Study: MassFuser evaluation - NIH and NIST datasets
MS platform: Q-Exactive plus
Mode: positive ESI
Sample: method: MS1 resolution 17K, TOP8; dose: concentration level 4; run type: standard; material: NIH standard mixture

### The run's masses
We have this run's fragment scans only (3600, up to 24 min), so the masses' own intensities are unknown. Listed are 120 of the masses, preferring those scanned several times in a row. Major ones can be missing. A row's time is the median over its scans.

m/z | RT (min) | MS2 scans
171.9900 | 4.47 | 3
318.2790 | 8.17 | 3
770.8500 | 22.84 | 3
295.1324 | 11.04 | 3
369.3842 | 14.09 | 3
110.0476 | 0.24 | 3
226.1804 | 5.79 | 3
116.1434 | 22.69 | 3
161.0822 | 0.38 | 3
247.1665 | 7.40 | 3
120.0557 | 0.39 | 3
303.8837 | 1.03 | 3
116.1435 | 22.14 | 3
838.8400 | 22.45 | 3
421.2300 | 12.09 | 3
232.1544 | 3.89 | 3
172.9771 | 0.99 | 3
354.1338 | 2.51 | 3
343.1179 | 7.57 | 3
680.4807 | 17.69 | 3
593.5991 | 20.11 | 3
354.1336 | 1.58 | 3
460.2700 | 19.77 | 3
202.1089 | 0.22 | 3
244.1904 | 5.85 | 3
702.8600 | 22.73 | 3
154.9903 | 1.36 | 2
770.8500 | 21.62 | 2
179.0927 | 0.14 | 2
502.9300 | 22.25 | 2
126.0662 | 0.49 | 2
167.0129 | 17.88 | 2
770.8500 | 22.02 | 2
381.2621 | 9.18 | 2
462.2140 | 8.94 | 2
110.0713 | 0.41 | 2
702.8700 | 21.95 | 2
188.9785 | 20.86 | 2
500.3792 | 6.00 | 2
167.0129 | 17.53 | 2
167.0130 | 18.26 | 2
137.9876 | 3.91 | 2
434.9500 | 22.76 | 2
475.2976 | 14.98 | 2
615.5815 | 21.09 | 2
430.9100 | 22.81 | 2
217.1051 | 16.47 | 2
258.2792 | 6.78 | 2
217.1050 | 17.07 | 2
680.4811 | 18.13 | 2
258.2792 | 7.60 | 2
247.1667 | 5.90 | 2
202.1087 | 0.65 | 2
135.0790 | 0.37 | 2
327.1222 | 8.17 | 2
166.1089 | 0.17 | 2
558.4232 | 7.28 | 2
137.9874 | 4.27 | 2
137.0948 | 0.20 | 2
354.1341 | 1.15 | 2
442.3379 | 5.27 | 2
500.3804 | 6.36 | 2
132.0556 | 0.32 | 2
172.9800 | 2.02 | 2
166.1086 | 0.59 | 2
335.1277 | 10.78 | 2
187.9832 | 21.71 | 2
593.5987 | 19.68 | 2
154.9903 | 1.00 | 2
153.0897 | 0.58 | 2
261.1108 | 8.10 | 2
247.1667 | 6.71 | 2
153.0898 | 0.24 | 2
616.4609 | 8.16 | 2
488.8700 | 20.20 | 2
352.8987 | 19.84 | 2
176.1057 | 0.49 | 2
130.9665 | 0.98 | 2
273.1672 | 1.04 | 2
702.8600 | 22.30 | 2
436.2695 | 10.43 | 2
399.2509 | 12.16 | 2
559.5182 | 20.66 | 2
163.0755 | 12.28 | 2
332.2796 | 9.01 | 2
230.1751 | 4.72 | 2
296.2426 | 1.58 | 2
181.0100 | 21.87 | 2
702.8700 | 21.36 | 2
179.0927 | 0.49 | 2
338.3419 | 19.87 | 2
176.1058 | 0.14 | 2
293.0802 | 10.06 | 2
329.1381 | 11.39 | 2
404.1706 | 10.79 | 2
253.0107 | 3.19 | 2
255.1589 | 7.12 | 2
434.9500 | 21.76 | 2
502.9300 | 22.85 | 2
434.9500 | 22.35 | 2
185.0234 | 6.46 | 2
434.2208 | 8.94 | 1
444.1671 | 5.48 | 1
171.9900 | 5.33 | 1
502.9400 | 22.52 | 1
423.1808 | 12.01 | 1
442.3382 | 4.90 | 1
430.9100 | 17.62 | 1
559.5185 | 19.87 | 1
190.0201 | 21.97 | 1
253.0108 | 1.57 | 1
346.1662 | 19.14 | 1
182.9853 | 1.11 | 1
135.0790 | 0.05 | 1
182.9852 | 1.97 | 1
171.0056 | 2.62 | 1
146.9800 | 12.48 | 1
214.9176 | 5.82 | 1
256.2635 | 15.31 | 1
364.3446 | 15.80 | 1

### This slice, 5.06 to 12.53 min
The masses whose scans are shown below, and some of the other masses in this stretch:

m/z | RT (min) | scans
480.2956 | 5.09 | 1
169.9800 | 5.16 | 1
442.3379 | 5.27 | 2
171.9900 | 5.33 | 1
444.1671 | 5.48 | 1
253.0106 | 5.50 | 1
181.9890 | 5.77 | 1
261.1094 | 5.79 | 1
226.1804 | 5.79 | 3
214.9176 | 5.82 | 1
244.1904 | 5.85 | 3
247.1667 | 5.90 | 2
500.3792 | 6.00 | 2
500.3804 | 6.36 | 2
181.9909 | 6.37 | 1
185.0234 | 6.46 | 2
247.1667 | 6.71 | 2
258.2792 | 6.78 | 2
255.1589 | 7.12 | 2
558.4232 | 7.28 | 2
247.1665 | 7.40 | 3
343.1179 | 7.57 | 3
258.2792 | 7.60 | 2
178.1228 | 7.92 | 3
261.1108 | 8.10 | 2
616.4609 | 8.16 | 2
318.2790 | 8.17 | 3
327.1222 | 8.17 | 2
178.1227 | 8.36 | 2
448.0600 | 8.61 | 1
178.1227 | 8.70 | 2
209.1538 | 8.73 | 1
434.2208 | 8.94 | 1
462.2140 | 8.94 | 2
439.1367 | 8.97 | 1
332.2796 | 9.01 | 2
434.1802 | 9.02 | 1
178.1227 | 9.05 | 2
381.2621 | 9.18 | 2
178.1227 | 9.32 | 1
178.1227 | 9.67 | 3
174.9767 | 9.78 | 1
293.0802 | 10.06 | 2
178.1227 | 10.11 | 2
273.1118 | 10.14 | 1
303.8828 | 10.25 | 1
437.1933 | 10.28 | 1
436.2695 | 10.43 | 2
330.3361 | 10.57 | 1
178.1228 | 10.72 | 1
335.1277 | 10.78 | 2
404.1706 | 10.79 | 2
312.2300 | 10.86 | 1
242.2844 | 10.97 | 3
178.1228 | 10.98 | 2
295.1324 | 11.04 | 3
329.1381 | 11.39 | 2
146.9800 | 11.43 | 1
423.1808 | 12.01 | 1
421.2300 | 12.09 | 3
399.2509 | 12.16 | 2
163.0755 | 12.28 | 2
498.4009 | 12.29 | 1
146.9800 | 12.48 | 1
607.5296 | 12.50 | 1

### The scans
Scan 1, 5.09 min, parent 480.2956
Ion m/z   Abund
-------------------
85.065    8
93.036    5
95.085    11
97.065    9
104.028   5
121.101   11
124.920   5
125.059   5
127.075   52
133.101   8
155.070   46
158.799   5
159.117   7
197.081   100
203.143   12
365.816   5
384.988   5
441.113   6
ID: Tentative composition C26H42NO7+. (p = 0.90).
Peaks:
  203.143 C14H19O+
  197.081 C10H13O4+
  159.117 C12H15+
  155.070 C8H11O3+
  133.101 C10H13+
  127.075 C7H11O2+
  121.101 C9H13+
  97.065 C6H9O+
  95.085 C7H11+
  85.065 C5H9O+

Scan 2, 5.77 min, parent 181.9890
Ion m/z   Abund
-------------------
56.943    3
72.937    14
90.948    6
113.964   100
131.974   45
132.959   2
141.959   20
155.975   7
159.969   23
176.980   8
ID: Reads as inorganic or metal-containing ion. (p = 0.80)

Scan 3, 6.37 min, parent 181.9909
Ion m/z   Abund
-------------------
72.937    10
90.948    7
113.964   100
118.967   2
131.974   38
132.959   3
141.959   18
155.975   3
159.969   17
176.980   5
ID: Reads as inorganic or metal-containing ion. (p = 0.80)

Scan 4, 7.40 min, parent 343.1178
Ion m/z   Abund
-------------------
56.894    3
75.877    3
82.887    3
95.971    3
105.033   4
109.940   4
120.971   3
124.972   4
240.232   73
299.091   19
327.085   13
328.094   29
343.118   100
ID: Ion formula C19H19O6+; adduct and structure open. This scan alone may not settle the call.

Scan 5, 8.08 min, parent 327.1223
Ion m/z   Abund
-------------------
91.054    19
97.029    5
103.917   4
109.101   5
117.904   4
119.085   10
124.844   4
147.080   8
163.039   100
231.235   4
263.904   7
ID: C19H18O5, seen as [M+H]+. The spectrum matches 7-[(E)-3-methyl-4-(4-methyl-5-oxo-2H-furan-2-yl)but-2-enoxy]chromen-2-one, c1cc2ccc(OCC=C(C)CC3C=C(C)C(=O)O3)cc2oc1=O (MSI level 2). Belongs to Phenylpropanoids and polyketides / Coumarins and derivatives.
Peaks:
  163.039 C9H7O3+ (*Oc1ccc2ccc(=O)oc2c1)
  147.080 C10H11O+
  119.085 C9H11+
  109.101 C8H13+
  97.029 C5H5O2+ (*C1C=C(C)C(=O)O1)
  91.054 C7H7+

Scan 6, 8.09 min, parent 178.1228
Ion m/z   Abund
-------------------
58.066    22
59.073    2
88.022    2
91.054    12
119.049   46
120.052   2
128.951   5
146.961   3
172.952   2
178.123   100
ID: Ion formula C11H16NO+; adduct and structure open. (p = 1.00). Class: Benzene and substituted derivatives.
Peaks:
  178.123 precursor
  119.049 C8H7O+ (loss of C3H9N)
  91.054 C7H7+ (loss of C4H9NO)
  58.066 C3H8N+
Candidates for C11H16NO [M]+, with the chance of each:
  0.34 (3-formylphenyl)methyl-trimethylazanium, C[N+](C)(C)Cc1cccc(C=O)c1
  0.27 (2-formylphenyl)methyl-trimethylazanium, C[N+](C)(C)Cc1ccccc1C=O
  0.16 trimethyl(phenacyl)azanium, C[N+](C)(C)CC(=O)c1ccccc1
  0.04 (4-formylphenyl)methyl-trimethylazanium, C[N+](C)(C)Cc1ccc(C=O)cc1
  0.19 other

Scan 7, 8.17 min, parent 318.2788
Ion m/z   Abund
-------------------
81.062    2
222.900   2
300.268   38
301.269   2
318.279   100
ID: Ion formula C21H36NO+; adduct and structure open. (p = 0.99).
Peaks:
  318.279 precursor
  300.268 C21H34N+ (loss of H2O)

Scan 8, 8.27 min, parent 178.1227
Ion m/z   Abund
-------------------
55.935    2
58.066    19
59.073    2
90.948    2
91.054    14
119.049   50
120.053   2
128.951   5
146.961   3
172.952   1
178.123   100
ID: Ion formula C11H16NO+; adduct and structure open. (p = 1.00). Class: Benzene and substituted derivatives.
Peaks:
  178.123 precursor
  119.049 C8H7O+ (loss of C3H9N)
  91.054 C7H7+ (loss of C4H9NO)
  58.066 C3H8N+
Candidates for C11H16NO [M]+, with the chance of each:
  0.34 (3-formylphenyl)methyl-trimethylazanium, C[N+](C)(C)Cc1cccc(C=O)c1
  0.27 (2-formylphenyl)methyl-trimethylazanium, C[N+](C)(C)Cc1ccccc1C=O
  0.16 trimethyl(phenacyl)azanium, C[N+](C)(C)CC(=O)c1ccccc1
  0.04 (4-formylphenyl)methyl-trimethylazanium, C[N+](C)(C)Cc1ccc(C=O)cc1
  0.19 other

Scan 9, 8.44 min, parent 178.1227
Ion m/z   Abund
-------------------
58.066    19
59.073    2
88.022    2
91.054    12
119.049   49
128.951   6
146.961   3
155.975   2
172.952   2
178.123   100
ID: Ion formula C11H16NO+; adduct and structure open. (p = 1.00).
Peaks:
  178.123 precursor
  119.049 C8H7O+ (loss of C3H9N)
  91.054 C7H7+ (loss of C4H9NO)
  58.066 C3H8N+
Candidates for C11H16NO [M]+, with the chance of each:
  0.18 (3-formylphenyl)methyl-trimethylazanium, C[N+](C)(C)Cc1cccc(C=O)c1
  0.18 (2-formylphenyl)methyl-trimethylazanium, C[N+](C)(C)Cc1ccccc1C=O
  0.16 trimethyl(phenacyl)azanium, C[N+](C)(C)CC(=O)c1ccccc1
  0.04 (4-formylphenyl)methyl-trimethylazanium, C[N+](C)(C)Cc1ccc(C=O)cc1
  0.44 other

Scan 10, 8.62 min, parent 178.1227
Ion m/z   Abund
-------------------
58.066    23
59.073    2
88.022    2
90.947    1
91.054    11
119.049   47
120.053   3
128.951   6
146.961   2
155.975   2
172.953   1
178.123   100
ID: Ion formula C11H16NO+; adduct and structure open. (p = 1.00). Class: Benzene and substituted derivatives.
Peaks:
  178.123 precursor
  119.049 C8H7O+ (loss of C3H9N)
  91.054 C7H7+ (loss of C4H9NO)
  58.066 C3H8N+
Candidates for C11H16NO [M]+, with the chance of each:
  0.34 (3-formylphenyl)methyl-trimethylazanium, C[N+](C)(C)Cc1cccc(C=O)c1
  0.27 (2-formylphenyl)methyl-trimethylazanium, C[N+](C)(C)Cc1ccccc1C=O
  0.16 trimethyl(phenacyl)azanium, C[N+](C)(C)CC(=O)c1ccccc1
  0.04 (4-formylphenyl)methyl-trimethylazanium, C[N+](C)(C)Cc1ccc(C=O)cc1
  0.19 other

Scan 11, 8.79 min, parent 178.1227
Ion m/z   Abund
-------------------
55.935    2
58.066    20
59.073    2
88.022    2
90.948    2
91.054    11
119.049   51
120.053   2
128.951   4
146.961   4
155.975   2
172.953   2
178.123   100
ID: Ion formula C11H16NO+; adduct and structure open. (p = 1.00).
Peaks:
  178.123 precursor
  119.049 C8H7O+ (loss of C3H9N)
  91.054 C7H7+ (loss of C4H9NO)
  58.066 C3H8N+
Candidates for C11H16NO [M]+, with the chance of each:
  0.18 (3-formylphenyl)methyl-trimethylazanium, C[N+](C)(C)Cc1cccc(C=O)c1
  0.18 (2-formylphenyl)methyl-trimethylazanium, C[N+](C)(C)Cc1ccccc1C=O
  0.16 trimethyl(phenacyl)azanium, C[N+](C)(C)CC(=O)c1ccccc1
  0.04 (4-formylphenyl)methyl-trimethylazanium, C[N+](C)(C)Cc1ccc(C=O)cc1
  0.44 other

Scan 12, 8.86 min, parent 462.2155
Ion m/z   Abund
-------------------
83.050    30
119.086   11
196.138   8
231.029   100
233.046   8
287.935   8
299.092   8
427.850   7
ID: Ion C24H32NO8+, likely [M+NH4]+ of C24H28O8; structure open. (p = 0.95). Class: Coumarins and derivatives.
Peaks:
  299.092 C17H15O5+
  233.046 C12H9O5+
  231.029 C12H7O5+
  119.086 C9H11+
  83.050 C5H7O+
Candidates for C24H28O8 [M+NH4]+, with the chance of each:
  0.20 CC=C(C)C(=O)OC(COc1c2occc2c(OC)c2ccc(=O)oc12)C(C)(C)OCC (in silico)
  0.80 other

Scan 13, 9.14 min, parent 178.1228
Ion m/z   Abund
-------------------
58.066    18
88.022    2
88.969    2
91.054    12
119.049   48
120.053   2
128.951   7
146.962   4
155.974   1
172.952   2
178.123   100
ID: Ion formula C11H16NO+; adduct and structure open. (p = 1.00).
Peaks:
  178.123 precursor
  119.049 C8H7O+ (loss of C3H9N)
  91.054 C7H7+ (loss of C4H9NO)
  58.066 C3H8N+
Candidates for C11H16NO [M]+, with the chance of each:
  0.34 (3-formylphenyl)methyl-trimethylazanium, C[N+](C)(C)Cc1cccc(C=O)c1
  0.27 (2-formylphenyl)methyl-trimethylazanium, C[N+](C)(C)Cc1ccccc1C=O
  0.16 trimethyl(phenacyl)azanium, C[N+](C)(C)CC(=O)c1ccccc1
  0.04 (4-formylphenyl)methyl-trimethylazanium, C[N+](C)(C)Cc1ccc(C=O)cc1
  0.19 other

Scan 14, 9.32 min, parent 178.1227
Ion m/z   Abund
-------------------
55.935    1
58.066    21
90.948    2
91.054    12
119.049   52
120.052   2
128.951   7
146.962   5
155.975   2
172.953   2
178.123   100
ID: Ion formula C11H16NO+; adduct and structure open. (p = 1.00).
Peaks:
  178.123 precursor
  119.049 C8H7O+ (loss of C3H9N)
  91.054 C7H7+ (loss of C4H9NO)
  58.066 C3H8N+
Candidates for C11H16NO [M]+, with the chance of each:
  0.34 (3-formylphenyl)methyl-trimethylazanium, C[N+](C)(C)Cc1cccc(C=O)c1
  0.27 (2-formylphenyl)methyl-trimethylazanium, C[N+](C)(C)Cc1ccccc1C=O
  0.16 trimethyl(phenacyl)azanium, C[N+](C)(C)CC(=O)c1ccccc1
  0.04 (4-formylphenyl)methyl-trimethylazanium, C[N+](C)(C)Cc1ccc(C=O)cc1
  0.19 other

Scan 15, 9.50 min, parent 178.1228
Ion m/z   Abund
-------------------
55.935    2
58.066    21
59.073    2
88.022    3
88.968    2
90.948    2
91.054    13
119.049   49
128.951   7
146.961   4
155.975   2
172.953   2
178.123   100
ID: Ion formula C11H16NO+; adduct and structure open. (p = 1.00).
Peaks:
  178.123 precursor
  119.049 C8H7O+ (loss of C3H9N)
  91.054 C7H7+ (loss of C4H9NO)
  58.066 C3H8N+
Candidates for C11H16NO [M]+, with the chance of each:
  0.34 (3-formylphenyl)methyl-trimethylazanium, C[N+](C)(C)Cc1cccc(C=O)c1
  0.27 (2-formylphenyl)methyl-trimethylazanium, C[N+](C)(C)Cc1ccccc1C=O
  0.16 trimethyl(phenacyl)azanium, C[N+](C)(C)CC(=O)c1ccccc1
  0.04 (4-formylphenyl)methyl-trimethylazanium, C[N+](C)(C)Cc1ccc(C=O)cc1
  0.19 other

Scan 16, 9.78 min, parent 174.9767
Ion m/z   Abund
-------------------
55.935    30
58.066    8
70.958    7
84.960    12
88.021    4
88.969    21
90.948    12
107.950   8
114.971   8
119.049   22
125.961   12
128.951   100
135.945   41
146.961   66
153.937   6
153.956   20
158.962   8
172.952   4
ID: Reads as inorganic or metal-containing ion. (p = 0.80)

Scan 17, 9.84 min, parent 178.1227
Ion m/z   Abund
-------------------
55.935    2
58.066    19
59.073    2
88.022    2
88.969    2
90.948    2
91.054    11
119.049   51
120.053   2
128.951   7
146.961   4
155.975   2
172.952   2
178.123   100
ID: Ion formula C11H16NO+; adduct and structure open. (p = 1.00).
Peaks:
  178.123 precursor
  119.049 C8H7O+ (loss of C3H9N)
  91.054 C7H7+ (loss of C4H9NO)
  58.066 C3H8N+
Candidates for C11H16NO [M]+, with the chance of each:
  0.34 (3-formylphenyl)methyl-trimethylazanium, C[N+](C)(C)Cc1cccc(C=O)c1
  0.27 (2-formylphenyl)methyl-trimethylazanium, C[N+](C)(C)Cc1ccccc1C=O
  0.16 trimethyl(phenacyl)azanium, C[N+](C)(C)CC(=O)c1ccccc1
  0.04 (4-formylphenyl)methyl-trimethylazanium, C[N+](C)(C)Cc1ccc(C=O)cc1
  0.19 other

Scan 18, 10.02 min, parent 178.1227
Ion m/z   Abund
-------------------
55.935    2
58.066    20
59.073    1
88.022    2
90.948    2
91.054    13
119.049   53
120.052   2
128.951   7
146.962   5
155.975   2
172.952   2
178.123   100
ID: Ion formula C11H16NO+; adduct and structure open. (p = 1.00).
Peaks:
  178.123 precursor
  119.049 C8H7O+ (loss of C3H9N)
  91.054 C7H7+ (loss of C4H9NO)
  58.066 C3H8N+
Candidates for C11H16NO [M]+, with the chance of each:
  0.34 (3-formylphenyl)methyl-trimethylazanium, C[N+](C)(C)Cc1cccc(C=O)c1
  0.27 (2-formylphenyl)methyl-trimethylazanium, C[N+](C)(C)Cc1ccccc1C=O
  0.16 trimethyl(phenacyl)azanium, C[N+](C)(C)CC(=O)c1ccccc1
  0.04 (4-formylphenyl)methyl-trimethylazanium, C[N+](C)(C)Cc1ccc(C=O)cc1
  0.19 other

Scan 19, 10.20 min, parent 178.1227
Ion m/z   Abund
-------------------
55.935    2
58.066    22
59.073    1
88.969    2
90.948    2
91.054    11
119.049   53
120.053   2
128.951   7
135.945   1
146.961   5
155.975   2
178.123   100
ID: Ion formula C11H16NO+; adduct and structure open. (p = 1.00).
Peaks:
  178.123 precursor
  119.049 C8H7O+ (loss of C3H9N)
  91.054 C7H7+ (loss of C4H9NO)
  58.066 C3H8N+
Candidates for C11H16NO [M]+, with the chance of each:
  0.34 (3-formylphenyl)methyl-trimethylazanium, C[N+](C)(C)Cc1cccc(C=O)c1
  0.27 (2-formylphenyl)methyl-trimethylazanium, C[N+](C)(C)Cc1ccccc1C=O
  0.16 trimethyl(phenacyl)azanium, C[N+](C)(C)CC(=O)c1ccccc1
  0.04 (4-formylphenyl)methyl-trimethylazanium, C[N+](C)(C)Cc1ccc(C=O)cc1
  0.19 other

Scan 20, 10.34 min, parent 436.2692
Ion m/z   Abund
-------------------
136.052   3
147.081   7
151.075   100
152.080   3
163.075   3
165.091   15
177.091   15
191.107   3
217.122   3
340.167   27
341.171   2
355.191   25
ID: Level 2: 4-[(2R,3R)-3-[(3,4-dimethoxyphenyl)methyl]-4-methoxy-2-(methoxymethyl)butyl]-1,2-dimethoxybenzene | C24H34O6 | [M+NH4]+ | COCC(Cc1ccc(OC)c(OC)c1)C(COC)Cc1ccc(OC)c(OC)c1. Class: Dibenzylbutane lignans.
Peaks:
  355.191 C22H27O4+
  340.167 C21H24O4+•
  217.122 C14H17O2+
  191.107 C12H15O2+
  177.091 C11H13O2+
  165.091 C10H13O2+
  163.075 C10H11O2+
  151.075 C9H11O2+ (*Cc1ccc(OC)c(OC)c1)
  147.081 C10H11O+

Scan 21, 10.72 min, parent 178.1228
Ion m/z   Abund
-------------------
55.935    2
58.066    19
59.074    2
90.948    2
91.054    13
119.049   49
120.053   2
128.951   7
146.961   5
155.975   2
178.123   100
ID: Ion formula C11H16NO+; adduct and structure open. (p = 1.00).
Peaks:
  178.123 precursor
  119.049 C8H7O+ (loss of C3H9N)
  91.054 C7H7+ (loss of C4H9NO)
  58.066 C3H8N+
Candidates for C11H16NO [M]+, with the chance of each:
  0.34 (3-formylphenyl)methyl-trimethylazanium, C[N+](C)(C)Cc1cccc(C=O)c1
  0.27 (2-formylphenyl)methyl-trimethylazanium, C[N+](C)(C)Cc1ccccc1C=O
  0.16 trimethyl(phenacyl)azanium, C[N+](C)(C)CC(=O)c1ccccc1
  0.04 (4-formylphenyl)methyl-trimethylazanium, C[N+](C)(C)Cc1ccc(C=O)cc1
  0.19 other

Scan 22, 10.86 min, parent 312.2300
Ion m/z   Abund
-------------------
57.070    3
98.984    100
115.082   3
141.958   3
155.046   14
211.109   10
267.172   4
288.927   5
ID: Ion C14H35NO4P+, likely [M+NH4]+ of C14H31O4P; structure open. (p = 0.72). Class: Organic phosphoric acids and derivatives.
Peaks:
  211.109 C8H20O4P+
  155.046 C4H12O4P+
  98.984 H4O4P+
Candidates for C14H31O4P [M+NH4]+, with the chance of each:
  0.11 dibutyl hexyl phosphate, CCCCCCOP(=O)(OCCCC)OCCCC
  0.04 butyl ethyl octyl phosphate, CCCCCCCCOP(=O)(OCC)OCCCC
  0.85 other

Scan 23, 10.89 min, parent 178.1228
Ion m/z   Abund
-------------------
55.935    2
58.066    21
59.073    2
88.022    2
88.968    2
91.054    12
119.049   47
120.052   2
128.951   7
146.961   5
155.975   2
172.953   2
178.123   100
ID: Ion formula C11H16NO+; adduct and structure open. (p = 1.00).
Peaks:
  178.123 precursor
  119.049 C8H7O+ (loss of C3H9N)
  91.054 C7H7+ (loss of C4H9NO)
  58.066 C3H8N+
Candidates for C11H16NO [M]+, with the chance of each:
  0.34 (3-formylphenyl)methyl-trimethylazanium, C[N+](C)(C)Cc1cccc(C=O)c1
  0.27 (2-formylphenyl)methyl-trimethylazanium, C[N+](C)(C)Cc1ccccc1C=O
  0.16 trimethyl(phenacyl)azanium, C[N+](C)(C)CC(=O)c1ccccc1
  0.04 (4-formylphenyl)methyl-trimethylazanium, C[N+](C)(C)Cc1ccc(C=O)cc1
  0.19 other

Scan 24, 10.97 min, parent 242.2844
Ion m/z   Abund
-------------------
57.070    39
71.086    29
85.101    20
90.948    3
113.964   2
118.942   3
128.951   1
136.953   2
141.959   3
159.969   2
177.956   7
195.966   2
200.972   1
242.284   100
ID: Ion formula C16H36N+; adduct and structure open. (p = 1.00). Class: Organonitrogen compounds.
Peaks:
  242.284 precursor
  85.101 C6H13+
  71.086 C5H11+
  57.070 C4H9+

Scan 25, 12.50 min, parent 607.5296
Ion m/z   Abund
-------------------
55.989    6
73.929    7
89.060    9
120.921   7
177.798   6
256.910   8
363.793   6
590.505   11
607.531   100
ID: Reads as inorganic or metal-containing ion. (p = 0.65)

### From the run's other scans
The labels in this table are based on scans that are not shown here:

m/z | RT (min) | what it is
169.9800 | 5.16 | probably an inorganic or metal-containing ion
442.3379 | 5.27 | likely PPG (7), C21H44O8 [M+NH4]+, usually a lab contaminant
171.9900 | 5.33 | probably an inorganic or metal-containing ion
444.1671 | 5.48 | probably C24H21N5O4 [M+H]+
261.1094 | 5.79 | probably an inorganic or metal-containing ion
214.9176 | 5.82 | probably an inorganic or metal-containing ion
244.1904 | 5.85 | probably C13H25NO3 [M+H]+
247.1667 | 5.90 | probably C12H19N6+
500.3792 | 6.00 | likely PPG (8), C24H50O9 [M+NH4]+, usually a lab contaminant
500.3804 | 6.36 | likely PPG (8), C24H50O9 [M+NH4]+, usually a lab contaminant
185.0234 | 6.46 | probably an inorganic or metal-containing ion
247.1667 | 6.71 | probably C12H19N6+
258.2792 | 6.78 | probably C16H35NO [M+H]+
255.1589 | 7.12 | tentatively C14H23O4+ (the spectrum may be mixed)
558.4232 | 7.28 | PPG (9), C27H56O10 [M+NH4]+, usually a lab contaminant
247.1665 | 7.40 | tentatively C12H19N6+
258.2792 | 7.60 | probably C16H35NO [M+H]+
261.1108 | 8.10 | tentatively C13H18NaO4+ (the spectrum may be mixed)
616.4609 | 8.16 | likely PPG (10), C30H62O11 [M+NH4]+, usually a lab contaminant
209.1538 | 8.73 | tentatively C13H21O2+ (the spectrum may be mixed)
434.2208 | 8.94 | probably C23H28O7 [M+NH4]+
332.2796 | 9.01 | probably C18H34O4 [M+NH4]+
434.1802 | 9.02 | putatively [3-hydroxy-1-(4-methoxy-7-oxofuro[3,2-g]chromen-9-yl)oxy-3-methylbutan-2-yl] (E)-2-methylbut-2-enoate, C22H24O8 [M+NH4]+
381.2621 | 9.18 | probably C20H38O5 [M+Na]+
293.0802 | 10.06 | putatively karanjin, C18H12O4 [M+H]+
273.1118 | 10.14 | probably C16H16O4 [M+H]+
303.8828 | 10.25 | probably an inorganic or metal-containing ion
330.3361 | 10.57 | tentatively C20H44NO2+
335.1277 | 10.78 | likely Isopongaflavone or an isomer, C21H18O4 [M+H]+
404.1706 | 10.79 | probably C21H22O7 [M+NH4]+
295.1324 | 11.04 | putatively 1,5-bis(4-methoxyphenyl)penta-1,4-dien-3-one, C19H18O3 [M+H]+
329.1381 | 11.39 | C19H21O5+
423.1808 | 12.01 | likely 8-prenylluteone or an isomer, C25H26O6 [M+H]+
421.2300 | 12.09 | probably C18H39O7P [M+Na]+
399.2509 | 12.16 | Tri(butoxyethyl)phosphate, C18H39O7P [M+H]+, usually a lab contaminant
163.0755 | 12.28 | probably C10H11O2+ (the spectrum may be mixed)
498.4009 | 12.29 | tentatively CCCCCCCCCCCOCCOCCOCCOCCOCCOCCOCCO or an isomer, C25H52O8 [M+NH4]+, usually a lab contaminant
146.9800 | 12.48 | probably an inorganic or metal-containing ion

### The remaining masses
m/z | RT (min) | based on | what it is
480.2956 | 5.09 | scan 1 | tentatively C26H42NO7+
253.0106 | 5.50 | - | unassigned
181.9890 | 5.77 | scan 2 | probably an inorganic or metal-containing ion
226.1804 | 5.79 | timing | probably [M+H-H2O]+ of the molecule that gives 244.1904 (C13H25NO3)
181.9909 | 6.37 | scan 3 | probably an inorganic or metal-containing ion
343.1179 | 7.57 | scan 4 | probably C19H19O6+
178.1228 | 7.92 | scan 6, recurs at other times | C11H16NO+ (perhaps background, or a peak's tail)
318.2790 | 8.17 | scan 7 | C21H36NO+
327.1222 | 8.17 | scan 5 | putatively 7-[(E)-3-methyl-4-(4-methyl-5-oxo-2H-furan-2-yl)but-2-enoxy]chromen-2-one, C19H18O5 [M+H]+
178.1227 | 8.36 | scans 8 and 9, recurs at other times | C11H16NO+ (perhaps background, or a peak's tail)
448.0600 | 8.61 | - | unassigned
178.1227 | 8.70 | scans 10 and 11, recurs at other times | C11H16NO+ (perhaps background, or a peak's tail)
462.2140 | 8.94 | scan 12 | probably C24H28O8 [M+NH4]+
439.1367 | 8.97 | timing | probably [M+Na]+ of the molecule that gives 434.1802 (C22H24O8)
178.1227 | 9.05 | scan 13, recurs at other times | C11H16NO+ (perhaps background, or a peak's tail)
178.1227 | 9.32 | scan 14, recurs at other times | C11H16NO+ (perhaps background, or a peak's tail)
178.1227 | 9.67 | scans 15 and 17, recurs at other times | C11H16NO+ (perhaps background, or a peak's tail)
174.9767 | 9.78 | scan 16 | probably an inorganic or metal-containing ion
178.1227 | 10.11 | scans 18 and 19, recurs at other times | C11H16NO+ (perhaps background, or a peak's tail)
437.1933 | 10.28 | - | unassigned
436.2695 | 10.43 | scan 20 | putatively 4-[(2R,3R)-3-[(3,4-dimethoxyphenyl)methyl]-4-methoxy-2-(methoxymethyl)butyl]-1,2-dimethoxybenzene, C24H34O6 [M+NH4]+
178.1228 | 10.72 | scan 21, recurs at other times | C11H16NO+ (perhaps background, or a peak's tail)
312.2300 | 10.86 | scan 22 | probably C14H31O4P [M+NH4]+
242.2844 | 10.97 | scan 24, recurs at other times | C16H36N+ (perhaps background, or a peak's tail)
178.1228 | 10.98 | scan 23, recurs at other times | C11H16NO+ (perhaps background, or a peak's tail)
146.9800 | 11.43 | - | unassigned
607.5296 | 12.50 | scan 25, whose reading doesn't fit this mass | unassigned

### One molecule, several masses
- At 5.85 min, 2 masses probably come from one molecule, C13H25NO3: 244.1904 [M+H]+ and 226.1804 [M+H-H2O]+.
- At 9.02 min, 2 masses probably come from one molecule, putatively [3-hydroxy-1-(4-methoxy-7-oxofuro[3,2-g]chromen-9-yl)oxy-3-methylbutan-2-yl] (E)-2-methylbut-2-enoate (C22H24O8): 434.1802 [M+NH4]+ and 439.1367 [M+Na]+.